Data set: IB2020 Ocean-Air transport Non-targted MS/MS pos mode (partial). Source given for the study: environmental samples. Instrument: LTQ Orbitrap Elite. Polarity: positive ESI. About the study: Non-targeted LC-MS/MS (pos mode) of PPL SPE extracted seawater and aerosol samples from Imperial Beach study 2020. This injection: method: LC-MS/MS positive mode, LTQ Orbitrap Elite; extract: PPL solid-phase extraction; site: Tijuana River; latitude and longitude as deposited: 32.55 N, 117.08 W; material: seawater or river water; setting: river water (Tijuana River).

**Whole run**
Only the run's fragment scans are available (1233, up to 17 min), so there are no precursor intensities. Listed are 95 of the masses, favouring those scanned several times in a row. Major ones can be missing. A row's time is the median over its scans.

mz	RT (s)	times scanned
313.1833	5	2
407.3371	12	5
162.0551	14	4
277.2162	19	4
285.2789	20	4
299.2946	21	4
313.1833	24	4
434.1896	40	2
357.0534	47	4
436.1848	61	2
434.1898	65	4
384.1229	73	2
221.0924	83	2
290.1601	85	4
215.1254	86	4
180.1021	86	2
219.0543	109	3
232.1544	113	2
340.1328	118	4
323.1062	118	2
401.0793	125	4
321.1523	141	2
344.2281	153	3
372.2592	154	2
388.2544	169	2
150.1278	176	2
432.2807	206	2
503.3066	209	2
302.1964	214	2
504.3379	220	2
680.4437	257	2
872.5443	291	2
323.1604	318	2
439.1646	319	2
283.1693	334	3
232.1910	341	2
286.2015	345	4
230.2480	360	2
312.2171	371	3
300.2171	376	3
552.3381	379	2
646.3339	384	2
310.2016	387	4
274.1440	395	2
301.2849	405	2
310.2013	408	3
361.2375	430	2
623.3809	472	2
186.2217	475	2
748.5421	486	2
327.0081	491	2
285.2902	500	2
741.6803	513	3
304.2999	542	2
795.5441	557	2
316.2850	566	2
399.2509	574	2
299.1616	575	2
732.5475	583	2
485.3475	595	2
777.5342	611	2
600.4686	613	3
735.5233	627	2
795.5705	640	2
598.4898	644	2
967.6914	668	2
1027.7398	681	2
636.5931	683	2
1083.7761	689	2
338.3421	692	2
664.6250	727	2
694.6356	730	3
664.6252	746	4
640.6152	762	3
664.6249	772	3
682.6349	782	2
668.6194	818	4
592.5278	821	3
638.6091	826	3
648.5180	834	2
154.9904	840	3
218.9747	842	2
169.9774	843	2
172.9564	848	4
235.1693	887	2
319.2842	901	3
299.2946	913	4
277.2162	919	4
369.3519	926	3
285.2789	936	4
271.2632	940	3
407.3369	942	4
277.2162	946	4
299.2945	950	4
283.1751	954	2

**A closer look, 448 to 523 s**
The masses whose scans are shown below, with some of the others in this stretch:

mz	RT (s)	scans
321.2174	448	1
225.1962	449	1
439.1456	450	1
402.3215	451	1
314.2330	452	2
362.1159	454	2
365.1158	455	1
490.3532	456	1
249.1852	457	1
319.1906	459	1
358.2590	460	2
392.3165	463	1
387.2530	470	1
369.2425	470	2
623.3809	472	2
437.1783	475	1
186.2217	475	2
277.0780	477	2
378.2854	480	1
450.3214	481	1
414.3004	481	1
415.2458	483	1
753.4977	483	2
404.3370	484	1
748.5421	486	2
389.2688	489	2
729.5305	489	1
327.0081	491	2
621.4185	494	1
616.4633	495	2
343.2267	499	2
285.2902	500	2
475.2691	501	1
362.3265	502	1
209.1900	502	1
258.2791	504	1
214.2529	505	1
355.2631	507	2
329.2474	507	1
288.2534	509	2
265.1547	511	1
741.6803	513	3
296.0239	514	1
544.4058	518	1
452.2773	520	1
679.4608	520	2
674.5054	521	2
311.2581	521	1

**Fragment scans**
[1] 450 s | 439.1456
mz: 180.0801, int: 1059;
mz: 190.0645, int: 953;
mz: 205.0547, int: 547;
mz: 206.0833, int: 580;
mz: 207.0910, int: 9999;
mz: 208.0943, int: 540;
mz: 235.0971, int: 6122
[M+H]+ of C22H21ClN6O2; a weak lead is Losartan carboxylic acid, CCCCc1nc(Cl)c(C(=O)O)n1Cc1ccc(-c2ccccc2-c2nn[nH]n2)cc1 or something close to it. What was isolated is the M+2 isotope of that ion. Estimated probability 0.54.

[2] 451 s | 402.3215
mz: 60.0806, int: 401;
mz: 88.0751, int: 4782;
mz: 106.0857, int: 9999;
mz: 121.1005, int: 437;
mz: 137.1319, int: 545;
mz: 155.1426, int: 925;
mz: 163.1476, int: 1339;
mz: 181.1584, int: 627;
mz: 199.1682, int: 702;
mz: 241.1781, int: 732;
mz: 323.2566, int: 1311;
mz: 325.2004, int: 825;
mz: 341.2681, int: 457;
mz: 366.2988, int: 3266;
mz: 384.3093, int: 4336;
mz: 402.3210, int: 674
Tentatively the lipid FA 18:1;O2 amide of diethanolamine (C22H43NO5, [M+H]+). Estimated probability 0.61.
Assigned peaks:
m/z 402.3210 C22H44NO5+ (precursor)
m/z 384.3093 C22H42NO4+ (H2O lost)
m/z 366.2988 C22H40NO3+ (2 H2O lost)
m/z 341.2681 C20H37O4+ (C2H7NO lost)
m/z 323.2566 C20H35O3+
m/z 241.1781 C14H25O3+
m/z 199.1682 C12H23O2+
m/z 181.1584 C12H21O+
m/z 163.1476 C12H19+
m/z 155.1426 C10H19O+
m/z 137.1319 C10H17+
m/z 121.1005 C9H13+
m/z 106.0857 C4H12NO2+
m/z 88.0751 C4H10NO+
m/z 60.0806 C3H10N+

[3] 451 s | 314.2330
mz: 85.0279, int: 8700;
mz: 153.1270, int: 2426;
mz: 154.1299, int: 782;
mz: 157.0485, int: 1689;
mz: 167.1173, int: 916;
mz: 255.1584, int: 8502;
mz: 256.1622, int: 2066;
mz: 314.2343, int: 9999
Ion formula C17H32NO4+; adduct and structure open. Estimated probability 1.00. Class: Fatty Acyls.
Assigned peaks:
m/z 314.2343 C17H32NO4+ (precursor)
m/z 255.1584 C14H23O4+ (C3H9N lost)
m/z 157.0485 C7H9O4+
m/z 153.1270 C10H17O+
m/z 85.0279 C4H5O2+

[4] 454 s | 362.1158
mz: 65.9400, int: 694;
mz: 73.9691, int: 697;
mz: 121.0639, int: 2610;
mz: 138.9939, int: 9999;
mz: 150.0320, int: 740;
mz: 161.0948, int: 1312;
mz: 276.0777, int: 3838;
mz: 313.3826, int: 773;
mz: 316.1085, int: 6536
Level 2: bezafibrate | C19H20ClNO4 | [M+H]+ | CC(C)(Oc1ccc(CCNC(=O)c2ccc(Cl)cc2)cc1)C(=O)O. Class: Benzene and substituted derivatives.
Assigned peaks:
m/z 316.1085 C18H19ClNO2+ (CH2O2 lost)
m/z 276.0777 C15H15ClNO2+ (C4H6O2 lost)
m/z 161.0948 C11H13O+
m/z 138.9939 C7H4ClO+
m/z 121.0639 C8H9O+

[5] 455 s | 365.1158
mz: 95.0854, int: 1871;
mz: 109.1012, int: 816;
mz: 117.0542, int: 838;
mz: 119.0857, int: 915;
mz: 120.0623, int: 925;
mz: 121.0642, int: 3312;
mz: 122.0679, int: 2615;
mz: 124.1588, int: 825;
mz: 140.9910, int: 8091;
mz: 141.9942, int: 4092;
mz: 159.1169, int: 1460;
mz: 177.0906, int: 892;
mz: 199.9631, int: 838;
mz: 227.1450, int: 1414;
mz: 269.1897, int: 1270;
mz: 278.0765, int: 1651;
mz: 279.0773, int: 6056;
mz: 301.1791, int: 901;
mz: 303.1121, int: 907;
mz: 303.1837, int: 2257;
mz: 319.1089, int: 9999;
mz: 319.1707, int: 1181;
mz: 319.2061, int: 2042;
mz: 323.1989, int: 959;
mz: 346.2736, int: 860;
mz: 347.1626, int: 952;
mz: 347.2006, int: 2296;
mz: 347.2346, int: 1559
Precursor loses CH2O2 to 319.1089. Low-mass fragments fit 121.0642 C8H9O+, 117.0542 C5H9O3+, 109.1012 C8H13+, 95.0854 C7H11+. No confident formula. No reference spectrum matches.

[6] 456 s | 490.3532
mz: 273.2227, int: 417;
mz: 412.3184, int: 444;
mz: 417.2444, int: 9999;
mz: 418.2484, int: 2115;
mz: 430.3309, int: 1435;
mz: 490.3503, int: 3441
Ion formula C29H48NO5+; adduct and structure open. This scan alone may not settle the call.

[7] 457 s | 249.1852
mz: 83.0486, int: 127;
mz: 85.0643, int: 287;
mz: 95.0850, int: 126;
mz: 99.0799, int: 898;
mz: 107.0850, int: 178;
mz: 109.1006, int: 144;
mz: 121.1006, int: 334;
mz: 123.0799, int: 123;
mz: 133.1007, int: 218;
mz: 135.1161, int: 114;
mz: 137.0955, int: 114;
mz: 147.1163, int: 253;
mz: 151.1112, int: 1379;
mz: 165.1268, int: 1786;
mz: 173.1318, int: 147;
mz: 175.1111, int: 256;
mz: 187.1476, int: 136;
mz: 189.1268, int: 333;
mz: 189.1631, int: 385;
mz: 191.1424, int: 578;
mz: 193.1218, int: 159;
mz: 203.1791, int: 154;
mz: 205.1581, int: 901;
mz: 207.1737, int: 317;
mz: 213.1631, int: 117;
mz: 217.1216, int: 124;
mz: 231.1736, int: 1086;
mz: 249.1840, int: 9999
Ion formula C16H25O2+; adduct and structure open. Estimated probability 1.00.
Assigned peaks:
m/z 249.1840 C16H25O2+ (precursor)
m/z 231.1736 C16H23O+ (H2O lost)
m/z 213.1631 C16H21+ (2 H2O lost)
m/z 207.1737 C14H23O+ (C2H2O lost)
m/z 205.1581 C14H21O+ (C2H4O lost)
m/z 203.1791 C15H23+ (CH2O2 lost)
m/z 193.1218 C12H17O2+ (C4H8 lost)
m/z 191.1424 C13H19O+ (C3H6O lost)
m/z 189.1631 C14H21+ (C2H4O2 lost)
m/z 189.1268 C13H17O+ (C3H8O lost)
m/z 187.1476 C14H19+ (C2H6O2 lost)
m/z 175.1111 C12H15O+ (C4H10O lost)
m/z 173.1318 C13H17+ (C3H8O2 lost)
m/z 165.1268 C11H17O+ (C5H8O lost)
m/z 151.1112 C10H15O+ (C6H10O lost)
m/z 147.1163 C11H15+
m/z 137.0955 C9H13O+
m/z 135.1161 C10H15+
m/z 133.1007 C10H13+
m/z 123.0799 C8H11O+
m/z 121.1006 C9H13+
m/z 109.1006 C8H13+
m/z 107.0850 C8H11+
m/z 99.0799 C6H11O+
m/z 95.0850 C7H11+
m/z 85.0643 C5H9O+
m/z 83.0486 C5H7O+

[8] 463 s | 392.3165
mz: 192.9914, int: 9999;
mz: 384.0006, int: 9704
Ion formula C24H42NO3+; adduct and structure open. This scan alone may not settle the call.

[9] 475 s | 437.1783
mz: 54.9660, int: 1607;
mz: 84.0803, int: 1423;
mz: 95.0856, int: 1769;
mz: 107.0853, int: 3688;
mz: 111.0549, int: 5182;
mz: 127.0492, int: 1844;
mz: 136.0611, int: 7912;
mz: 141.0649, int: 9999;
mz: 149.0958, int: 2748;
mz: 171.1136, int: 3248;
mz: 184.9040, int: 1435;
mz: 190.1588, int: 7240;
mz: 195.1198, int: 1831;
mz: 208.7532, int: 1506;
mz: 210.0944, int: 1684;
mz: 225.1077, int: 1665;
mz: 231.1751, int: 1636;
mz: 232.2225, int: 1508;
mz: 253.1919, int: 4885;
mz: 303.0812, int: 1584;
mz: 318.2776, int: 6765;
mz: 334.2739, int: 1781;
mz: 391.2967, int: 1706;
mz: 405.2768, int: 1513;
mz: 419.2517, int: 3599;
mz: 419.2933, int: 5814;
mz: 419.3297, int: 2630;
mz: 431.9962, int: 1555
Low-mass fragments fit 149.0958 C10H13O+, 141.0649 C6H9N2O2+, 136.0611 C5H6N5+, 127.0492 C5H7N2O2+, 111.0549 C5H7N2O+, 107.0853 C8H11+, 95.0856 C7H11+, 84.0803 C5H10N+. No confident formula. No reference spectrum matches.

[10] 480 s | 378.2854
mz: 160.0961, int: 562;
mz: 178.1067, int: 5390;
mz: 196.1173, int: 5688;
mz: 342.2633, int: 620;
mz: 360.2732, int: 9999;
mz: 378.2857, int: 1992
[M+H]+ of C19H39NO6; a weak lead is CCCCCCCCCCCC(=O)N(C)CC(O)C(O)C(O)C(O)CO or something close to it. Estimated probability 0.50. Class: Fatty Acyls.
Ranked candidates for C19H39NO6 [M+H]+:
CCCCCCCCCCCC(=O)N(C)CC(O)C(O)C(O)C(O)CO, p=0.41
something else, p=0.59
Assigned peaks:
m/z 378.2857 C19H40NO6+ (precursor)
m/z 360.2732 C19H38NO5+ (H2O lost)
m/z 342.2633 C19H36NO4+ (2 H2O lost)
m/z 196.1173 C7H18NO5+
m/z 178.1067 C7H16NO4+
m/z 160.0961 C7H14NO3+

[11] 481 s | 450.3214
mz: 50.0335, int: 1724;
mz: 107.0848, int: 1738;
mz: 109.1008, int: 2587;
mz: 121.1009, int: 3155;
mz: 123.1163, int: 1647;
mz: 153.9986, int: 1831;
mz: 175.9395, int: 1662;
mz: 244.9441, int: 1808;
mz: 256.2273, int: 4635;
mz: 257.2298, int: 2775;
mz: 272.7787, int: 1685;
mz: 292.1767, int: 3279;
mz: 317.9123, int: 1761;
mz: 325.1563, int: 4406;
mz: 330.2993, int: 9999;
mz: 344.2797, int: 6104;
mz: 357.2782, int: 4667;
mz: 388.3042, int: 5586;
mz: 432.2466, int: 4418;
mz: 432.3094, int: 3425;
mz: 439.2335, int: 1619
Ion formula C26H44NO5+; adduct and structure open.

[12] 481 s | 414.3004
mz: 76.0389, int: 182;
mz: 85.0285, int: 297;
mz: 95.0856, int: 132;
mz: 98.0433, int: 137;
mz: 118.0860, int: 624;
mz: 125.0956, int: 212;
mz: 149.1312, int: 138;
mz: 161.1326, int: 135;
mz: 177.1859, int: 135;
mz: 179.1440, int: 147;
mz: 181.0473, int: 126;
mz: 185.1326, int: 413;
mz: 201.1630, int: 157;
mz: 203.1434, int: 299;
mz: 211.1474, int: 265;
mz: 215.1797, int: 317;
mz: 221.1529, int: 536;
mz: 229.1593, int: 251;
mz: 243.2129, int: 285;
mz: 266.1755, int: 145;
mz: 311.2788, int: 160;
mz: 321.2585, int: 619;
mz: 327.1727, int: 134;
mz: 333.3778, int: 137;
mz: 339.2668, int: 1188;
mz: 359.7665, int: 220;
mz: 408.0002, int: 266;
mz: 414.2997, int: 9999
Ion formula C26H40NO3+; adduct and structure open. Estimated probability 0.99.
Ranked candidates for C26H41NO4 [M+H-H2O]+:
CC(CCC(=O)NCC(=O)O)C1CCC2C3CC=C4CC(O)CCC4(C)C3CCC12C, p=0.21
CC(CCC(=O)NCC(=O)O)C1CCC2C3CCC4CC(=O)CCC4(C)C3CCC12C (in silico), p=0.03
something else, p=0.76
Assigned peaks:
m/z 414.2997 C26H40NO3+ (precursor)
m/z 339.2668 C24H35O+ (C2H5NO2 lost)
m/z 221.1529 C14H21O2+
m/z 211.1474 C16H19+
m/z 201.1630 C15H21+
m/z 185.1326 C14H17+
m/z 161.1326 C12H17+
m/z 149.1312 C11H17+
m/z 125.0956 C8H13O+
m/z 118.0860 C5H12NO2+
m/z 95.0856 C7H11+
m/z 85.0285 C4H5O2+
m/z 76.0389 C2H6NO2+

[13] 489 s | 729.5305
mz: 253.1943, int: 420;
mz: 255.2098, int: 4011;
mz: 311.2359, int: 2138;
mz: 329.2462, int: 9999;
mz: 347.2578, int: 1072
Ion formula probably C44H73O8+. Estimated probability 0.58.
Ranked candidates for C22H36O4 [2M+H]+:
Bis-nor-chenodeoxycholic-acid, CC(C(=O)O)C1CCC2C3C(O)CC4CC(O)CCC4(C)C3CCC12C, p=0.15
Dinordeoxycholic acid, CC(C(=O)O)C1CCC2C3CCC4CC(O)CCC4(C)C3CC(O)C12C, p=0.10
CC1CC2C(C(O)CC3CC(O)CCC32C)C2CCC(C(C)C(=O)O)C12, p=0.04
something else, p=0.71
Assigned peaks:
m/z 329.2462 C22H33O2+
m/z 311.2359 C22H31O+
m/z 255.2098 C19H27+
m/z 253.1943 C19H25+

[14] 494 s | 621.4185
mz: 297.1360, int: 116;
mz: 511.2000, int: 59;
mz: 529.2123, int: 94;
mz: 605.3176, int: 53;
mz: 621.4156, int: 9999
Ion formula C30H62NaO11+; adduct and structure open. Another ion of the same compound would help confirm this.

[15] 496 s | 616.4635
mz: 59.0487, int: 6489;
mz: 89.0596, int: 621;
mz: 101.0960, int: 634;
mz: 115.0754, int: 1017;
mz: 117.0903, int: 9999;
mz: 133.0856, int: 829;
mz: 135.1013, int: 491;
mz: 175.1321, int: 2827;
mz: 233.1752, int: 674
Likely PPG (10), CC(O)COC(C)COC(C)COC(C)COC(C)COC(C)COC(C)COC(C)COC(C)COC(C)CO (C30H62O11, [M+NH4]+). Estimated probability 0.79.
Ranked candidates for C30H62O11 [M+NH4]+:
PPG (10), CC(O)COC(C)COC(C)COC(C)COC(C)COC(C)COC(C)COC(C)COC(C)COC(C)CO, p=0.79
CC(O)COC(C)COC(C)COC(C)COC(C)COCC(C)OCC(C)OCC(C)OCC(C)OCC(C)O, p=0.06
something else, p=0.15
Assigned peaks:
m/z 175.1321 C9H19O3+
m/z 135.1013 C6H15O3+
m/z 133.0856 C6H13O3+
m/z 117.0903 C6H13O2+
m/z 115.0754 C6H11O2+
m/z 101.0960 C6H13O+
m/z 89.0596 C4H9O2+
m/z 59.0487 C3H7O+

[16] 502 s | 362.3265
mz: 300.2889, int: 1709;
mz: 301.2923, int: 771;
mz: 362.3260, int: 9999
Ion formula C20H44NO4+; adduct and structure open. Estimated probability 0.97.
Ranked candidates for C20H43NO4 [M+H]+:
CCCCCCCCCCCCN(CCOCCO)CCOCCO, p=0.46
something else, p=0.54
Assigned peaks:
m/z 362.3260 C20H44NO4+ (precursor)
m/z 300.2889 C18H38NO2+ (C2H6O2 lost)

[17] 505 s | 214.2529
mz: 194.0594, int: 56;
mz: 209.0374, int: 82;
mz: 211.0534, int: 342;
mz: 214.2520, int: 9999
Ion formula probably C14H32N+.

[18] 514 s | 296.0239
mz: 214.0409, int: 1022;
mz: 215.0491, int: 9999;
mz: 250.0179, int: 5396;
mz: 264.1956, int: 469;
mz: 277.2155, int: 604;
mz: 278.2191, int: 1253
Precursor loses CH2O2 to 250.0179. Ranked ion formulas (unconfirmed): C14H12Cl2NO2+ 0.95. The first would be C14H11Cl2NO2 as [M+H]+. Under C14H12Cl2NO2+: fragment formulas: 250.0179 C13H10Cl2N+, 214.0409 C13H9ClN+. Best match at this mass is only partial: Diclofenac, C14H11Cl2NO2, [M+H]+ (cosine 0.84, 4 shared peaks).

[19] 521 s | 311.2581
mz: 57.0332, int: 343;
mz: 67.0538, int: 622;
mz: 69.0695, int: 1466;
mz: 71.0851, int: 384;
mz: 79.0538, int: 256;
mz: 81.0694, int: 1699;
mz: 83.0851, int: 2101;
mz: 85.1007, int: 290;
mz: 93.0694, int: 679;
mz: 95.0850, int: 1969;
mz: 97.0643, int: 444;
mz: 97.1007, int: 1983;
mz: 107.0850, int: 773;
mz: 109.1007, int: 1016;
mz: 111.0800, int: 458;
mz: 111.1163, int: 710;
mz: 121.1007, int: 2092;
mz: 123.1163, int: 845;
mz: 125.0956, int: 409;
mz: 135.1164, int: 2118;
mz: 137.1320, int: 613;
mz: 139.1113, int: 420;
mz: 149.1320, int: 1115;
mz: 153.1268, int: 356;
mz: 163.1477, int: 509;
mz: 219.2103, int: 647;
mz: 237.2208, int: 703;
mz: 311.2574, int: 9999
Ion C19H35O3+, likely [M+H-H2O]+ of C19H36O4; structure open. Estimated probability 0.88. Class: Glycerolipids.
Assigned peaks:
m/z 311.2574 C19H35O3+ (precursor)
m/z 237.2208 C16H29O+ (C3H6O2 lost)
m/z 219.2103 C16H27+ (C3H8O3 lost)
m/z 163.1477 C12H19+
m/z 153.1268 C10H17O+
m/z 149.1320 C11H17+
m/z 139.1113 C9H15O+
m/z 137.1320 C10H17+
m/z 135.1164 C10H15+
m/z 125.0956 C8H13O+
m/z 123.1163 C9H15+
m/z 121.1007 C9H13+
m/z 111.1163 C8H15+
m/z 111.0800 C7H11O+
m/z 109.1007 C8H13+
m/z 107.0850 C8H11+
m/z 97.1007 C7H13+
m/z 97.0643 C6H9O+
m/z 95.0850 C7H11+
m/z 93.0694 C7H9+
m/z 85.1007 C6H13+
m/z 83.0851 C6H11+
m/z 81.0694 C6H9+
m/z 79.0538 C6H7+
m/z 71.0851 C5H11+
m/z 69.0695 C5H9+
m/z 67.0538 C5H7+
m/z 57.0332 C3H5O+

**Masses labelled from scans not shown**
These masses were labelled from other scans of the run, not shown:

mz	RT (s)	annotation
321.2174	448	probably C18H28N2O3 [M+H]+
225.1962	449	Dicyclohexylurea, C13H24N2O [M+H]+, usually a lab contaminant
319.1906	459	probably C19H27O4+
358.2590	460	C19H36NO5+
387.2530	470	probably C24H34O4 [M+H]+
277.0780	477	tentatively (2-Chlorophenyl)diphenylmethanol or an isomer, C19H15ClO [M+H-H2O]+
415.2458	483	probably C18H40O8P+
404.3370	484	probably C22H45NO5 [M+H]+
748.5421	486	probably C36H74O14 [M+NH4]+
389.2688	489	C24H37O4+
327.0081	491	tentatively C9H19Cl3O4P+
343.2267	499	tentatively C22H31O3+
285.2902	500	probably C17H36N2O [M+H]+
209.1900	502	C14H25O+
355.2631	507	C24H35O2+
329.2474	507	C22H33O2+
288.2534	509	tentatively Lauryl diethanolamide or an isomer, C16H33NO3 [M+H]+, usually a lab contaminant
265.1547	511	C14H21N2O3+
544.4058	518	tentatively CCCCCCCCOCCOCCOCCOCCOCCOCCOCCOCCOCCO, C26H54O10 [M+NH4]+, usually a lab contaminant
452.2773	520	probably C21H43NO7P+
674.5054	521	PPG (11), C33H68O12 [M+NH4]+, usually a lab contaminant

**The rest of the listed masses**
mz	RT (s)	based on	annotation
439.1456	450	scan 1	perhaps an isotope peak of C22H22ClN6O2+
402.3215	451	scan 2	tentatively FA 18:1;O2 amide of diethanolamine, C22H43NO5 [M+H]+, usually a lab contaminant
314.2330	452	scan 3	C17H32NO4+
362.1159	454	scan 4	putatively bezafibrate, C19H20ClNO4 [M+H]+
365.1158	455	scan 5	unknown
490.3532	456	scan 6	probably C29H48NO5+
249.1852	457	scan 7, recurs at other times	C16H25O2+ (perhaps background, or a peak's tail)
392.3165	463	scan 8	probably C24H42NO3+
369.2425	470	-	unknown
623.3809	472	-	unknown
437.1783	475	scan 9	unknown
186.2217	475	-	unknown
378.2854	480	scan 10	tentatively CCCCCCCCCCCC(=O)N(C)CC(O)C(O)C(O)C(O)CO or an isomer, C19H39NO6 [M+H]+, usually a lab contaminant
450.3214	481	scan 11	probably C26H44NO5+
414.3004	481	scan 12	C26H40NO3+
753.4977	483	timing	probably [M+Na]+ of the molecule that gives 748.5421 (C36H74O14)
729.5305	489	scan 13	tentatively C44H73O8+
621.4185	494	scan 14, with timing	probably [M+Na]+ of the molecule that gives 616.4633 (likely PPG (10)), usually a lab contaminant
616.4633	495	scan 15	likely PPG (10), C30H62O11 [M+NH4]+, usually a lab contaminant
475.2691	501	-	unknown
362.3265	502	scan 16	C20H44NO4+
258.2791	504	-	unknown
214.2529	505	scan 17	tentatively C14H32N+
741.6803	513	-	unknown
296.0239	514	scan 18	unknown
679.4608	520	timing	probably [M+Na]+ of the molecule that gives 674.5054 (PPG (11)), usually a lab contaminant
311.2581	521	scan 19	probably C19H36O4 [M+H-H2O]+

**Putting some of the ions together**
- At 486 s, 2 masses probably come from one molecule, C36H74O14: 748.5421 [M+NH4]+ and 753.4977 [M+Na]+.
- At 495 s, 2 masses probably come from one molecule, likely PPG (10) (C30H62O11), usually a lab contaminant: 616.4633 [M+NH4]+ and 621.4185 [M+Na]+.
- At 521 s, 2 masses probably come from one molecule, PPG (11) (C33H68O12), usually a lab contaminant: 674.5054 [M+NH4]+ and 679.4608 [M+Na]+.